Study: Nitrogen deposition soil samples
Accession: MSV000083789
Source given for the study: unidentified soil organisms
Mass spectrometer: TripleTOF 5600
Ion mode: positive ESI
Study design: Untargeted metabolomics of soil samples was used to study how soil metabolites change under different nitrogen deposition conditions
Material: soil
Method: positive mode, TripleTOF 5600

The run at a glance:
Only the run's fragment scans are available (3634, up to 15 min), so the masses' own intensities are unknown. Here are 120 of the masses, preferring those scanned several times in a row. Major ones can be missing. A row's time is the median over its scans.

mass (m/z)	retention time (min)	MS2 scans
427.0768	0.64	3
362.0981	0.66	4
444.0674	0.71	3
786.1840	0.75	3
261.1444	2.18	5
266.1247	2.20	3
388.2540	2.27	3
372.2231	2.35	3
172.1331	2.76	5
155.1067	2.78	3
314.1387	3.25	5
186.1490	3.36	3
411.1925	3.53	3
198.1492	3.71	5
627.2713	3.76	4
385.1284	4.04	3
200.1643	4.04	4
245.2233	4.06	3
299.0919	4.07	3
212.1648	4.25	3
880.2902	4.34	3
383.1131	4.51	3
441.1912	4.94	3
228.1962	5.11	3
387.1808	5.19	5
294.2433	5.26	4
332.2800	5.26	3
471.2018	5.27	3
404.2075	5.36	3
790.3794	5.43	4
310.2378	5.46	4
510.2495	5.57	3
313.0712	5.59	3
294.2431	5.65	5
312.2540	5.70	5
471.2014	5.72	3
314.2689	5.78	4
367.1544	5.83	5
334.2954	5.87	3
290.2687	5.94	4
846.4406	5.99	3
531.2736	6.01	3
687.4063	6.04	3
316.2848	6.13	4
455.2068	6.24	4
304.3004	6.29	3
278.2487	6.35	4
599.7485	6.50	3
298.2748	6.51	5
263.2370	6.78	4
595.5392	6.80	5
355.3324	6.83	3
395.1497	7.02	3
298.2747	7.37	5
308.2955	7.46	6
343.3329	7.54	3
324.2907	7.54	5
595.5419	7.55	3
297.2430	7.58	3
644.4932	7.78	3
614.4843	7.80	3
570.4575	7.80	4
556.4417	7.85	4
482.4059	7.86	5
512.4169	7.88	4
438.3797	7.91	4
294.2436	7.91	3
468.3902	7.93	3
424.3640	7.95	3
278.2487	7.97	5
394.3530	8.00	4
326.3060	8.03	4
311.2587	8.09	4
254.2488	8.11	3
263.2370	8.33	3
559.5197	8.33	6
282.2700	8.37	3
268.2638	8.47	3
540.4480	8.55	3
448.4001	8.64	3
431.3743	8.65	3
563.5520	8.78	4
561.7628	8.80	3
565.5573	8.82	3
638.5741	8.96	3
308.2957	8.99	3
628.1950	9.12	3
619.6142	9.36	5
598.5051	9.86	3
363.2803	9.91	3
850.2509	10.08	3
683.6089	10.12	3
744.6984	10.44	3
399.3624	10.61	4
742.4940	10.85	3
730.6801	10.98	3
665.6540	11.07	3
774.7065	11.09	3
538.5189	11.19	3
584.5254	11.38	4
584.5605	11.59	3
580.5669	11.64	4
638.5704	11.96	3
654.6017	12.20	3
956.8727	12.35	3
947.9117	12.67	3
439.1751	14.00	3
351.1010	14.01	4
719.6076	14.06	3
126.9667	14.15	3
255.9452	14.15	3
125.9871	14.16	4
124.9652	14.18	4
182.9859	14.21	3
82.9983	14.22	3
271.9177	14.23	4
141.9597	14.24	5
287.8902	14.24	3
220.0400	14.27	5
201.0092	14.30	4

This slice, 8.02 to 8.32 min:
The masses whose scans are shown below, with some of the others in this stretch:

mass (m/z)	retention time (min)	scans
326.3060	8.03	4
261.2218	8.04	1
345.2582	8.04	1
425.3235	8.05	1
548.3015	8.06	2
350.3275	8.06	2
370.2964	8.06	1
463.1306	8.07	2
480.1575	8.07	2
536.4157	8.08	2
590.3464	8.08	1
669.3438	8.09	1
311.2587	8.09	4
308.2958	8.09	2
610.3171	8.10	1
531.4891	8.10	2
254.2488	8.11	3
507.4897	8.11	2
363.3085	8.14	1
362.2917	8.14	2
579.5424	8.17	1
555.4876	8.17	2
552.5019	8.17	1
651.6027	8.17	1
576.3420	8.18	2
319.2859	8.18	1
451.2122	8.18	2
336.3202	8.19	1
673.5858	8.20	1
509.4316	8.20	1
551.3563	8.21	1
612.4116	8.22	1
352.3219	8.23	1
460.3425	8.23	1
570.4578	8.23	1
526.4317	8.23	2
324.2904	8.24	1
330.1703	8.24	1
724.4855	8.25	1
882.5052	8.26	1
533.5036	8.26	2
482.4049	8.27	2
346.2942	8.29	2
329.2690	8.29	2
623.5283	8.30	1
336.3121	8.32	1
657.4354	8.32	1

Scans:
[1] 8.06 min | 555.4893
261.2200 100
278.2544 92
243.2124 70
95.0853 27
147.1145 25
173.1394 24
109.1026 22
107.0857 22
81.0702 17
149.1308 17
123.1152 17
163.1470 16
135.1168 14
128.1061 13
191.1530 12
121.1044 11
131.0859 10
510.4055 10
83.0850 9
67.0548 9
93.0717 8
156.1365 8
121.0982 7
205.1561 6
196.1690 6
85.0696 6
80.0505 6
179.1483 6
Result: Best ion formula, uncertain: C36H63N2O2+.
Peak formulas, by exact mass: 67.0548: C5H7+; 80.0505: C5H6N+; 81.0702: C6H9+; 83.0850: C6H11+; 95.0853: C7H11+; 107.0857: C8H11+; 109.1026: C8H13+; 121.0982: C4H13N2O2+; 128.1061: C7H14NO+; 131.0859: C10H11+; 135.1168: C10H15+; 147.1145: C6H15N2O2+; 163.1470: C12H19+; 191.1530: C12H19N2+; 196.1690: C12H22NO+; 243.2124: C18H27+; 261.2200: C18H29O+

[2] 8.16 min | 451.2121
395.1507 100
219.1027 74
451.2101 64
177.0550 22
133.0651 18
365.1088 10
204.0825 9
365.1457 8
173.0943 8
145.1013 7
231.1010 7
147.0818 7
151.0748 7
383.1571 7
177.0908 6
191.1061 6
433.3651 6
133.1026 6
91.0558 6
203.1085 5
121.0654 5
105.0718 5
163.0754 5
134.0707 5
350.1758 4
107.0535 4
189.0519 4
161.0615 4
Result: Likely formula C27H30O6 ([M+H]+, ion C27H31O6+).
Peak formulas, by exact mass: 91.0558: C7H7+; 121.0654: C8H9O+; 133.0651: C9H9O+; 133.1026: C10H13+; 145.1013: C11H13+; 147.0818: C10H11O+; 151.0748: C9H11O2+; 163.0754: C10H11O2+; 177.0550: C10H9O3+; 177.0908: C11H13O2+; 191.1061: C12H15O2+; 203.1085: C13H15O2+; 219.1027: C13H15O3+; 231.1010: C14H15O3+; 395.1507: C23H23O6+; 451.2101: precursor

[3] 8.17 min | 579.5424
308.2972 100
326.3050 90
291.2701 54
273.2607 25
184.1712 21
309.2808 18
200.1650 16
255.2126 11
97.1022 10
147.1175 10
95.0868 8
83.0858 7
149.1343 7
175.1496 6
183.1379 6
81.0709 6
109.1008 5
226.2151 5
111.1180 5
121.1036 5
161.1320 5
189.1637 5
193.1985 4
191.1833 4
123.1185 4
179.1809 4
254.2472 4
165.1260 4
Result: Low-mass fragments fit 149.1343 C11H17+, 147.1175 C11H15+, 97.1022 C7H13+, 95.0868 C7H11+, 83.0858 C6H11+, 81.0709 C6H9+.

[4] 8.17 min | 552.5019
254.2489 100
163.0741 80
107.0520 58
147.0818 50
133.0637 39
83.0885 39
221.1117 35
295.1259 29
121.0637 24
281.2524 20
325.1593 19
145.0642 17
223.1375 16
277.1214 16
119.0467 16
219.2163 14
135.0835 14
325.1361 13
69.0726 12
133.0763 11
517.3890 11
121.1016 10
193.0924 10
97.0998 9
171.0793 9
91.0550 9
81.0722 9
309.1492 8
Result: Low-mass fragments fit 121.1016 C9H13+, 91.0550 C7H7+.

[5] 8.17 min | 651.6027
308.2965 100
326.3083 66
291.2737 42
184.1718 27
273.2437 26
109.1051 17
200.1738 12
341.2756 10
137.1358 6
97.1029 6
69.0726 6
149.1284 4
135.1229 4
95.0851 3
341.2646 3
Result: Best ion formula, uncertain: C40H79N2O4+.
Peak formulas, by exact mass: 97.1029: C7H13+; 149.1284: C6H17N2O2+; 184.1718: C11H22NO+; 273.2437: C16H33O3+; 308.2965: C20H38NO+; 326.3083: C20H40NO2+

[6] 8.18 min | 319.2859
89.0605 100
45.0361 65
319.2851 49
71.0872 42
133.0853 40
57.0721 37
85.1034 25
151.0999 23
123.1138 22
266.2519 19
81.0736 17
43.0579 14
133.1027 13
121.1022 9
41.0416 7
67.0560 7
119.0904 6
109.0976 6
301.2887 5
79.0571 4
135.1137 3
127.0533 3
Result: Best ion formula, uncertain: C18H39O4+. A better scan would help confirm this.

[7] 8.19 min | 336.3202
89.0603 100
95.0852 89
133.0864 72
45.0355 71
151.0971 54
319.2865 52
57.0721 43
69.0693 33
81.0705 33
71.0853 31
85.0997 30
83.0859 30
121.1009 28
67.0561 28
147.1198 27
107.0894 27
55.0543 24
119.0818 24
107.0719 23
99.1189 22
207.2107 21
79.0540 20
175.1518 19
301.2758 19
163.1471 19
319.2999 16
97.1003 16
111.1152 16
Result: Low-mass fragments fit 97.1003 C7H13+, 89.0603 C4H9O2+, 83.0859 C6H11+, 81.0705 C6H9+, 71.0853 C5H11+, 69.0693 C5H9+, 55.0543 C4H7+.

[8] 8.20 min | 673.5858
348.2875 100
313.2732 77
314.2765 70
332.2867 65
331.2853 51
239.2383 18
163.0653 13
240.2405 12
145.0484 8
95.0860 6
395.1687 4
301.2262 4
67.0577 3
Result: Best ion formula, uncertain: C40H78N2NaO4+.
Peak formulas, by exact mass: 95.0860: C7H11+; 239.2383: C16H31O+; 313.2732: C19H37O3+; 331.2853: C19H39O4+

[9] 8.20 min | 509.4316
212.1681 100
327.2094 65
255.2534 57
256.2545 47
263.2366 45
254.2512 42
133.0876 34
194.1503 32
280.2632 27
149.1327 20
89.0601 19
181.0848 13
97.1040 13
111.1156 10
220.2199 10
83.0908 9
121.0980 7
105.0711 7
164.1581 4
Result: Low-mass fragments fit 111.1156 C8H15+, 89.0601 C4H9O2+.

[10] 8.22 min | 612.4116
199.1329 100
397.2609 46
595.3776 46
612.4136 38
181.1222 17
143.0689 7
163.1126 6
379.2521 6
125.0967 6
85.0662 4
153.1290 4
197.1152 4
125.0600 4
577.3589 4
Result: Likely formula C33H54O9 ([M+NH4]+, ion C33H58NO9+).
Structure candidates for C33H54O9 [M+NH4]+, most likely first: CCC1CC2CCC(O2)C(C)C(=O)OC(CC)CC2CCC(O2)C(C)C(=O)OC(CC)CC2CCC(O2)C(C)C(=O)O1 (in silico): 0.15; none of these: 0.85
Peak formulas, by exact mass: 85.0662: C5H9O+; 125.0967: C8H13O+; 153.1290: C10H17O+; 163.1126: C11H15O+; 181.1222: C11H17O2+; 199.1329: C11H19O3+; 379.2521: C22H35O5+; 397.2609: C22H37O6+; 612.4136: precursor

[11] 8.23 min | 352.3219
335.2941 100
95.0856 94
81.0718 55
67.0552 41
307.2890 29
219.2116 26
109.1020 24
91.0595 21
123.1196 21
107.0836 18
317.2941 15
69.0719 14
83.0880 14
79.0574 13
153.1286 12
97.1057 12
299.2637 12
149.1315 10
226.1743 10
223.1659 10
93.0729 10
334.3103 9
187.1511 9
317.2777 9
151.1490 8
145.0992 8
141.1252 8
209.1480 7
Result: Composition C22H42NO2+; not identified further. Likely class: Fatty Acyls.
Peak formulas, by exact mass: 67.0552: C5H7+; 95.0856: C7H11+; 109.1020: C8H13+; 149.1315: C11H17+; 151.1490: C11H19+; 153.1286: C10H17O+; 219.2116: C16H27+; 334.3103: C22H40NO+; 335.2941: C22H39O2+

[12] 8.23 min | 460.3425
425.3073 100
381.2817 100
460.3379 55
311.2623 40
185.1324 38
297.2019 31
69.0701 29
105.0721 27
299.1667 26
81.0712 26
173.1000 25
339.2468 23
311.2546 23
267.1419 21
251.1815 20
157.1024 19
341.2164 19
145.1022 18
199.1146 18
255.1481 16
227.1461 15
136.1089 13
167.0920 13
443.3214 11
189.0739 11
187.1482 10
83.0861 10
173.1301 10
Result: Precursor loses H2O + NH3 to 425.3073. Low-mass fragments fit 157.1024 C12H13+, 145.1022 C11H13+, 83.0861 C6H11+, 81.0712 C6H9+, 69.0701 C5H9+.

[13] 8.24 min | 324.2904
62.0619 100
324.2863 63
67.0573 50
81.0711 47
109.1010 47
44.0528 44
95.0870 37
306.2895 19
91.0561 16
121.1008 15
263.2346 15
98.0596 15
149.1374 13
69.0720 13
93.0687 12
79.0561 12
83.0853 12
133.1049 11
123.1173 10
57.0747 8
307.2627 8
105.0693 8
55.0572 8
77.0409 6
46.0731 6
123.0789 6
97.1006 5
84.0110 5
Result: Low-mass fragments fit 123.1173 C9H15+, 97.1006 C7H13+, 95.0870 C7H11+, 83.0853 C6H11+, 81.0711 C6H9+.

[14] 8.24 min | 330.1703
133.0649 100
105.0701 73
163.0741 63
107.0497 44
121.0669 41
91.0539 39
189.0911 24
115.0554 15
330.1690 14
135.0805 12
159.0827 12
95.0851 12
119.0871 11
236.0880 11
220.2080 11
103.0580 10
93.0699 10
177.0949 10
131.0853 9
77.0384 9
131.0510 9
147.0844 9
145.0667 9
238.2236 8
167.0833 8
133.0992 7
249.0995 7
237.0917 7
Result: Tentatively c1cc(OCC2CO2)ccc1Cc1ccc(OCC2CO2)cc1 or a related isomer (C19H20O4, [M+NH4]+). Likely class: Benzene and substituted derivatives.
Structure candidates for C19H20O4 [M+NH4]+, most likely first: c1cc(OCC2CO2)ccc1Cc1ccc(OCC2CO2)cc1: 0.30; c1ccc(OCC2CO2)c(Cc2ccccc2OCC2CO2)c1: 0.12; c1ccc(OCC2CO2)c(Cc2ccc(OCC3CO3)cc2)c1: 0.07; none of these: 0.51
Peak formulas, by exact mass: 77.0384: C6H5+; 91.0539: C7H7+; 93.0699: C7H9+; 95.0851: C7H11+; 105.0701: C8H9+; 107.0497: C7H7O+; 115.0554: C9H7+; 119.0871: C9H11+; 131.0510: C9H7O+; 131.0853: C10H11+; 133.0649: C9H9O+; 135.0805: C9H11O+; 145.0667: C10H9O+; 163.0741: C10H11O2+; 189.0911: C12H13O2+; 237.0917: C16H13O2+; 330.1690: precursor

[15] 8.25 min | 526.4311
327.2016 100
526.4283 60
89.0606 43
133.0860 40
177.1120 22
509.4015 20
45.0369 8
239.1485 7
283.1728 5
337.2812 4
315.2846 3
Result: Likely formula C27H56O8 ([M+NH4]+, ion C27H60NO8+).
Peak formulas, by exact mass: 239.1485: C10H23O6+; 327.2016: C14H31O8+; 509.4015: C27H57O8+; 526.4283: precursor

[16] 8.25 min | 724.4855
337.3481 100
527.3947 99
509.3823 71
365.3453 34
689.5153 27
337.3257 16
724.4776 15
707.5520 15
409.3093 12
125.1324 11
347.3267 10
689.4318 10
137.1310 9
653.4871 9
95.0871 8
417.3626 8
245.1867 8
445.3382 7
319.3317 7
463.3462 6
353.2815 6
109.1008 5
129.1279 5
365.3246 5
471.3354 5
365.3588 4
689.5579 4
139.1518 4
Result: Low-mass fragments fit 125.1324 C9H17+, 95.0871 C7H11+.

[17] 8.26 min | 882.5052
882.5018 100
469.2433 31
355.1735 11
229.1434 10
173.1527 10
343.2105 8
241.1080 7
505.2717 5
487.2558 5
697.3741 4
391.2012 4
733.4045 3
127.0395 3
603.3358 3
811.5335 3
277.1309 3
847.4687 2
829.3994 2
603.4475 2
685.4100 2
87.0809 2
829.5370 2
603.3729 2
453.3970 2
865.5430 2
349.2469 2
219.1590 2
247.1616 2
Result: Best ion formula, uncertain: C42H76NO18+.
Peak formulas, by exact mass: 87.0809: C5H11O+; 127.0395: C6H7O3+; 173.1527: C10H21O2+; 219.1590: C11H23O4+; 229.1434: C12H21O4+; 241.1080: C12H17O5+; 343.2105: C18H31O6+; 453.3970: C28H53O4+; 469.2433: C24H37O9+; 487.2558: C24H39O10+; 603.3358: C30H51O12+; 603.3729: C31H55O11+; 603.4475: C33H63O9+; 733.4045: C36H61O15+; 847.4687: C42H71O17+; 882.5018: precursor

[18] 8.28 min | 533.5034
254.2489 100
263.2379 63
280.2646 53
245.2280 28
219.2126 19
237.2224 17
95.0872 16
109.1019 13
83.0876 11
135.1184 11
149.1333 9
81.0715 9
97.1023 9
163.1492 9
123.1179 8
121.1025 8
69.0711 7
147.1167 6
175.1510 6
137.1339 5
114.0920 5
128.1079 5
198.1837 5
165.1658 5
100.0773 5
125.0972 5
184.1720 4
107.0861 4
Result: Tentative formulas, best first: C34H65N2O2+, score 0.53. Under C34H65N2O2+: peaks explained: 280.2646 C18H34NO+, 263.2379 C18H31O+, 254.2489 C16H32NO+, 245.2280 C18H29+, 237.2224 C16H29O+, 219.2126 C16H27+, 198.1837 C12H24NO+, 163.1492 C12H19+, 149.1333 C11H17+, 147.1167 C11H15+, 137.1339 C10H17+, 135.1184 C10H15+, 128.1079 C7H14NO+, 125.0972 C8H13O+, 123.1179 C9H15+, 121.1025 C9H13+, 114.0920 C6H12NO+, 109.1019 C8H13+, 107.0861 C8H11+, 100.0773 C5H10NO+, 97.1023 C7H13+, 95.0872 C7H11+, 81.0715 C6H9+, 69.0711 C5H9+.

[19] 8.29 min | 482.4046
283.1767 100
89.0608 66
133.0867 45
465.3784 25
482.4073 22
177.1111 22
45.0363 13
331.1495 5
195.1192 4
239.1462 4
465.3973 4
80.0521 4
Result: Likely formula C25H52O7 ([M+NH4]+, ion C25H56NO7+). Likely class: Organooxygen compounds.
Structure candidates for C25H52O7 [M+NH4]+, most likely first: CCCCCCCCCCCCCOCCOCCOCCOCCOCCOCCO: 0.28; CCCCCCCCCCCC(C)OCCOCCOCCOCCOCCOCCO (in silico): 0.06; none of these: 0.66
Peak formulas, by exact mass: 283.1767: C12H27O7+; 465.3784: C25H53O7+; 482.4073: precursor

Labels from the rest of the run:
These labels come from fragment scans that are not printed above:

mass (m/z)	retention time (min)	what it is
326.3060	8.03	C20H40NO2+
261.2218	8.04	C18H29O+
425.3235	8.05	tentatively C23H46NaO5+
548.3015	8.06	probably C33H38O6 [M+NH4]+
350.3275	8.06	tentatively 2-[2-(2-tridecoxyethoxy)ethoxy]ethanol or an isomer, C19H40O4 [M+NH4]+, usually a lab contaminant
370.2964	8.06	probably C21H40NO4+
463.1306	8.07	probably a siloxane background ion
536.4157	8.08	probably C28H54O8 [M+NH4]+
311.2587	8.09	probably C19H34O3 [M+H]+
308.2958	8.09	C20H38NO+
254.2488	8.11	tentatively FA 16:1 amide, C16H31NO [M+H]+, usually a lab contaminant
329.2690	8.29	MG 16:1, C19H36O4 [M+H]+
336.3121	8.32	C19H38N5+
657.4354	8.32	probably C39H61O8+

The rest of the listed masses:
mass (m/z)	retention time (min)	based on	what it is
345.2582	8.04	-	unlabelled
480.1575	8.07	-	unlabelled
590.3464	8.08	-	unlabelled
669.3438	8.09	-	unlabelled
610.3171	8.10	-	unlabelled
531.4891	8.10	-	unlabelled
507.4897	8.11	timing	probably [2M+H]+ of the molecule that gives 254.2488 (tentatively FA 16:1 amide), usually a lab contaminant
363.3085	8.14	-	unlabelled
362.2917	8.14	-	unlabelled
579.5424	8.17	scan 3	unlabelled
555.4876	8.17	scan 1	tentatively C36H63N2O2+
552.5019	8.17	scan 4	unlabelled
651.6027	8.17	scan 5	tentatively C40H79N2O4+
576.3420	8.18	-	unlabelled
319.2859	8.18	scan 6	tentatively C18H39O4+
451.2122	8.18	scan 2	probably C27H30O6 [M+H]+
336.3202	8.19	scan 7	unlabelled
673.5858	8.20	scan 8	tentatively C40H78N2NaO4+
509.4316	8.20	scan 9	unlabelled
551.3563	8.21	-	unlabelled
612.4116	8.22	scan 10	probably C33H54O9 [M+NH4]+
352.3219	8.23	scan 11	C22H42NO2+
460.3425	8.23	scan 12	unlabelled
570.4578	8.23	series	probably an ethoxylated polymer, in a series with steps of C2H4O
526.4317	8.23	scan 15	probably C27H56O8 [M+NH4]+, in a PEG-type series, so probably a contaminant
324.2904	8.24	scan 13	unlabelled
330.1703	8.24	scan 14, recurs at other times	tentatively c1cc(OCC2CO2)ccc1Cc1ccc(OCC2CO2)cc1 or an isomer, C19H20O4 [M+NH4]+, usually a lab contaminant (perhaps background, or a peak's tail)
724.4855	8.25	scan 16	unlabelled
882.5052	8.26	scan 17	tentatively C42H76NO18+
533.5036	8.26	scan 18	unlabelled
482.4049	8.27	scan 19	probably C25H52O7 [M+NH4]+, in a PEG-type series, so probably a contaminant
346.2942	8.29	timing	probably [M+NH4]+ of the molecule that gives 329.2690 (MG 16:1)
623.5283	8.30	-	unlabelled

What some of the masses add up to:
- At 8.11 min, 2 masses probably come from one molecule, tentatively FA 16:1 amide (C16H31NO), usually a lab contaminant: 254.2488 [M+H]+ and 507.4897 [2M+H]+.
- At 8.29 min, 2 masses probably come from one molecule, MG 16:1 (C19H36O4): 329.2690 [M+H]+ and 346.2942 [M+NH4]+.